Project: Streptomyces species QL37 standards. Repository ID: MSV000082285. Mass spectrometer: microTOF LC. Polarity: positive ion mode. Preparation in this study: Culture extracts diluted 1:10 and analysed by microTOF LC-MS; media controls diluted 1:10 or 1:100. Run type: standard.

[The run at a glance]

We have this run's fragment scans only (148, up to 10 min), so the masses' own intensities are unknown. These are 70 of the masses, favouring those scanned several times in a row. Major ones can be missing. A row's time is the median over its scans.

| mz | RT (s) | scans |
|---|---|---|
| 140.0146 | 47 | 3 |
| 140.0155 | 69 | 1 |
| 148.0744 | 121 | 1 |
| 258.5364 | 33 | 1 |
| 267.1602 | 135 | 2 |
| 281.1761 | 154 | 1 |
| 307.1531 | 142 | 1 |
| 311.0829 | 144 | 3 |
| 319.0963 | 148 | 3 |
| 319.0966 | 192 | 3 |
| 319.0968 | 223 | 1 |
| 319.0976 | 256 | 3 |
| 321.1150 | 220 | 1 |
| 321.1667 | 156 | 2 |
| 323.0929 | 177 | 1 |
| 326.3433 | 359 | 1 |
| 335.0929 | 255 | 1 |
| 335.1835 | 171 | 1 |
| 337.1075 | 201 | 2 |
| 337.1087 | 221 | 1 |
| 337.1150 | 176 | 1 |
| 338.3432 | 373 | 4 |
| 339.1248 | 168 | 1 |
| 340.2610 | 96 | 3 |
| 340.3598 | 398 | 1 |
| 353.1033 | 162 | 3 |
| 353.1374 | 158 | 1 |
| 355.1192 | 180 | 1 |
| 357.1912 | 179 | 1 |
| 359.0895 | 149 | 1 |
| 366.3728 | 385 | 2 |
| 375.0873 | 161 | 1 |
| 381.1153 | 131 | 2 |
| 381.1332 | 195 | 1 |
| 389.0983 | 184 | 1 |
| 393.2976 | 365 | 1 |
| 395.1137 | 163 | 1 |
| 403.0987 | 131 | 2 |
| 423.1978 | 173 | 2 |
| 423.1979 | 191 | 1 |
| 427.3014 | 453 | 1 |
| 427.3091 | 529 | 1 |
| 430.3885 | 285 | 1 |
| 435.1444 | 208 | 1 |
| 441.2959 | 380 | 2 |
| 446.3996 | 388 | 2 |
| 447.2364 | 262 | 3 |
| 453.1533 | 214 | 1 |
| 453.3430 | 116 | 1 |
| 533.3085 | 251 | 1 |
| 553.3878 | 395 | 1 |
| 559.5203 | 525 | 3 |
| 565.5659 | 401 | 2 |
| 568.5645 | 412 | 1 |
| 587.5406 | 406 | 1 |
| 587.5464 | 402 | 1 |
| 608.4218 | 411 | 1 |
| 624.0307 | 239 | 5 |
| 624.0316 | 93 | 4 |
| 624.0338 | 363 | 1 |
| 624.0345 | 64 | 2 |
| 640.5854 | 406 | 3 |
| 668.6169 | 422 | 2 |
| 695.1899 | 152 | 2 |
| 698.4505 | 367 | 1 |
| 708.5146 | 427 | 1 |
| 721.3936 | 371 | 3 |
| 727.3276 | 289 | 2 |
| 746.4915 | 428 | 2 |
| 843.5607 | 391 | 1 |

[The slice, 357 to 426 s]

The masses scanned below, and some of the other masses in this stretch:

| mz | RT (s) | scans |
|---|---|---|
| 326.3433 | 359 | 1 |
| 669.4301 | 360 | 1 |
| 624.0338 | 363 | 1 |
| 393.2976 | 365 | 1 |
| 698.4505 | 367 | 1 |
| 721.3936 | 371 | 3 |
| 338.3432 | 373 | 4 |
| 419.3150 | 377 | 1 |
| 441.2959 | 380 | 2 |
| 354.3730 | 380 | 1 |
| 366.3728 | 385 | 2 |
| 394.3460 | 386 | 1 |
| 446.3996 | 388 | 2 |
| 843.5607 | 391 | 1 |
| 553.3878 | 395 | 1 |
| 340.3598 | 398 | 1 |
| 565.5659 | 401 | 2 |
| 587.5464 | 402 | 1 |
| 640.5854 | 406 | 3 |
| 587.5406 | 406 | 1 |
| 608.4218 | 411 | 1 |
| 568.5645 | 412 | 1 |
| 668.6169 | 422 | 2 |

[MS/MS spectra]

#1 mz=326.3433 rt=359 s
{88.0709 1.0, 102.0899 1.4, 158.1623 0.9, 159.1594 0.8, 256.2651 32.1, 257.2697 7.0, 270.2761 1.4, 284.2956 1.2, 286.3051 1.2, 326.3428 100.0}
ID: Ion C21H44NO+, likely [M+H]+ of C21H43NO; structure open. Confidence 0.98.
Chance of each structure for C21H43NO [M+H]+:
- amylamine-C16:0, CCCCCCCCCCCCCCCC(=O)NCCCCC 0.16
- N-(3-methylbutyl)hexadecanamide, CCCCCCCCCCCCCCCC(=O)NCCC(C)C 0.10
- CCCCCCCCCCCCCCCC(=O)NCC(C)CC (in silico) 0.06
- not listed 0.68
Assigned peaks:
- 326.3428 precursor
- 270.2761 C17H36NO+ (loss of C4H8)
- 256.2651 C16H34NO+ (loss of C5H10)
- 102.0899 C5H12NO+

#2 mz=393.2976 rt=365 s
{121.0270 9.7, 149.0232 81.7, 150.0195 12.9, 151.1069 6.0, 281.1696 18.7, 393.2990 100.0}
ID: Tentative composition C22H42NaO4+.

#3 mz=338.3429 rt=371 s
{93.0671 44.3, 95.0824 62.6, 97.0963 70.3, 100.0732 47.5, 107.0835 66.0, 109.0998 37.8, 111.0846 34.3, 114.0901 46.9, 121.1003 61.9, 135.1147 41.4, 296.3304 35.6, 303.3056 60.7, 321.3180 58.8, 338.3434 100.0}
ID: A weak lead: FA 22:1 amide, C22H43NO, [M+H]+.

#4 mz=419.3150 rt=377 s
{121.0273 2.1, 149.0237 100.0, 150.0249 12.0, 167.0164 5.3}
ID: Ion C26H43O4+, likely [M+H]+ of C26H42O4; structure open. Confidence 0.98. Likely class: Benzene and substituted derivatives.
Assigned peaks:
- 149.0237 C8H5O3+

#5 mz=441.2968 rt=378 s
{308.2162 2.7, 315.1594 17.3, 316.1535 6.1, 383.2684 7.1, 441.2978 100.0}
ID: Appears at about the same time as scan 4, and together they fit one molecule, C26H42O4, as [M+H]+ there and [M+Na]+ here. So this ion is probably C26H42NaO4+.
Chance of each structure for C26H42O4 [M+Na]+:
- Diisononyl phthalate, CC(C)CCCCCCOC(=O)c1ccccc1C(=O)OCCCCCCC(C)C 0.32
- not listed 0.68
Assigned peaks:
- 441.2978 precursor
- 315.1594 C17H24NaO4+

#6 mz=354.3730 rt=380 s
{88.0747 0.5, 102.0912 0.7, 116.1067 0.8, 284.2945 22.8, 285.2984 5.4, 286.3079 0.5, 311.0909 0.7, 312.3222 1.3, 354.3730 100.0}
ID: Ion C23H48NO+, likely [M+H]+ of C23H47NO; structure open. Confidence 1.00. Likely class: Fatty Acyls.
Assigned peaks:
- 354.3730 precursor
- 284.2945 C18H38NO+ (loss of C5H10)

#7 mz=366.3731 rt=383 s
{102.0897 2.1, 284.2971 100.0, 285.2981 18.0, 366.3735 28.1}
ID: Likely N-cyclohexyloctadecanamide, CCCCCCCCCCCCCCCCCC(=O)NC1CCCCC1 or a close isomer (C24H47NO, [M+H]+). Confidence 0.78.
Assigned peaks:
- 366.3735 precursor
- 284.2971 C18H38NO+ (loss of C6H10)

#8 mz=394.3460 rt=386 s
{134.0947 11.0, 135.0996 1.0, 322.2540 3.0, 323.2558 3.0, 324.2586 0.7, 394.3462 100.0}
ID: Likely DODPA, CC(C)(C)CC(C)(C)c1ccc(Nc2ccc(C(C)(C)CC(C)(C)C)cc2)cc1 (C28H43N, [M+H]+). Confidence 0.71. Likely class: Benzene and substituted derivatives.
Chance of each structure for C28H43N [M+H]+:
- DODPA, CC(C)(C)CC(C)(C)c1ccc(Nc2ccc(C(C)(C)CC(C)(C)C)cc2)cc1 0.71
- CCCCCC(C)(C)c1ccc(Nc2ccc(C(C)(C)CCCCC)cc2)cc1 0.12
- CCC(C)(C)C(C)(C)c1ccc(Nc2ccc(C(C)(C)C(C)(C)CC)cc2)cc1 0.04
- not listed 0.13
Assigned peaks:
- 394.3462 precursor
- 322.2540 C23H32N+ (loss of C5H12)
- 134.0947 C9H12N+

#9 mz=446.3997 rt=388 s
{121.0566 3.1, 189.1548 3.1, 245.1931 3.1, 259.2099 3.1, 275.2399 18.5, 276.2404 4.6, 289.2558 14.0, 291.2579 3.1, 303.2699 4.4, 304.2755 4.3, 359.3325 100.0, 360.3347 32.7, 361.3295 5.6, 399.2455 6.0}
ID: Candidate ion formulas, none certain: C29H52NO2+, score 0.65. The first would be C29H51NO2 as [M+H]+. If C29H52NO2+: fragment formulas: 359.3325 C25H43O+, 303.2699 C21H35O+, 289.2558 C20H33O+, 275.2399 C19H31O+.

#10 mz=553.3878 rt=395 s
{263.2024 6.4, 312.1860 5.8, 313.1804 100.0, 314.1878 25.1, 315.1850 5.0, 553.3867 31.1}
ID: Ion C30H58NaO5S+, likely [M+Na]+ of C30H58O5S; structure open. Confidence 0.70.
Chance of each structure for C30H58O5S [M+Na]+:
- Didodecyl 3,3'-sulphinylbispropionate, CCCCCCCCCCCCOC(=O)CC[S+]([O-])CCC(=O)OCCCCCCCCCCCC 0.37
- not listed 0.63

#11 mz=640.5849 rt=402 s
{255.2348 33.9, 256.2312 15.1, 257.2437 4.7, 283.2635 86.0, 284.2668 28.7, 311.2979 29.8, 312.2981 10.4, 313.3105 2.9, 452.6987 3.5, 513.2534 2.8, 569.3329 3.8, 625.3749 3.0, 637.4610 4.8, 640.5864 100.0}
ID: Tentative composition C39H78NO5+.
Assigned peaks:
- 640.5864 precursor
- 311.2979 C20H39O2+
- 283.2635 C18H35O2+
- 255.2348 C16H31O2+

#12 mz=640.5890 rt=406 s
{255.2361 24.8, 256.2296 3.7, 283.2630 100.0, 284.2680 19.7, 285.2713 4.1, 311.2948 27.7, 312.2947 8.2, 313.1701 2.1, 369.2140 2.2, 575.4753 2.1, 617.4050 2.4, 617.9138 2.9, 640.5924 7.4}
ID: Tentative composition C39H78NO5+.
Assigned peaks:
- 640.5924 precursor
- 311.2948 C20H39O2+
- 283.2630 C18H35O2+

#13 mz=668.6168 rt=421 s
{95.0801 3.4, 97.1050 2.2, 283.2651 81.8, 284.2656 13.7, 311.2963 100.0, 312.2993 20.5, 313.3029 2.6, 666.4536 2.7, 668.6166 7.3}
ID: Tentative composition C41H82NO5+.
Assigned peaks:
- 668.6166 precursor
- 311.2963 C20H39O2+
- 283.2651 C18H35O2+

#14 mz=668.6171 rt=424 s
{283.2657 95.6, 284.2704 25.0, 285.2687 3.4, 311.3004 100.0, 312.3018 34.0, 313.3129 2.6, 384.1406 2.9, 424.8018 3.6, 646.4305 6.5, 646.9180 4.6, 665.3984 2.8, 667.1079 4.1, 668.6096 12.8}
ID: The ion is C41H82NO5+. Confidence 0.98.
Assigned peaks:
- 283.2657 C18H35O2+

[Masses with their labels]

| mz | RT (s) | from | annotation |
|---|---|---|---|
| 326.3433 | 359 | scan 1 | probably C21H43NO [M+H]+ |
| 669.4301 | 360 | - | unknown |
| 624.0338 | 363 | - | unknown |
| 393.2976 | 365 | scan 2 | tentatively C22H42NaO4+ |
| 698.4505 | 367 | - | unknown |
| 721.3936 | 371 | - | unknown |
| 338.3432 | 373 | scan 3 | tentatively FA 22:1 amide, C22H43NO [M+H]+, usually a lab contaminant |
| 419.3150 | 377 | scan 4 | probably C26H42O4 [M+H]+ |
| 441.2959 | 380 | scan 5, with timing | probably [M+Na]+ of the molecule that gives 419.3150 (C26H42O4) |
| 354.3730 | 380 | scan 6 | probably C23H47NO [M+H]+ |
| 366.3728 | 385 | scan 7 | likely N-cyclohexyloctadecanamide or an isomer, C24H47NO [M+H]+, usually a lab contaminant |
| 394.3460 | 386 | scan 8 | likely DODPA, C28H43N [M+H]+, usually a lab contaminant |
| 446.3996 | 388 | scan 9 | unknown |
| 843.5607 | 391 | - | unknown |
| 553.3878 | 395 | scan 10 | probably C30H58O5S [M+Na]+ |
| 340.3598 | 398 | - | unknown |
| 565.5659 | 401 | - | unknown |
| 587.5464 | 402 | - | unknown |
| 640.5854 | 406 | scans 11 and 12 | tentatively C39H78NO5+ |
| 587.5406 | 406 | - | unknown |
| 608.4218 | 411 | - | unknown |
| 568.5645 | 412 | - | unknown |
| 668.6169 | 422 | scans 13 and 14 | tentatively C41H82NO5+ |

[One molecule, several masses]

- At 377 s, 2 masses probably come from one molecule, C26H42O4: 419.3150 [M+H]+ and 441.2959 [M+Na]+.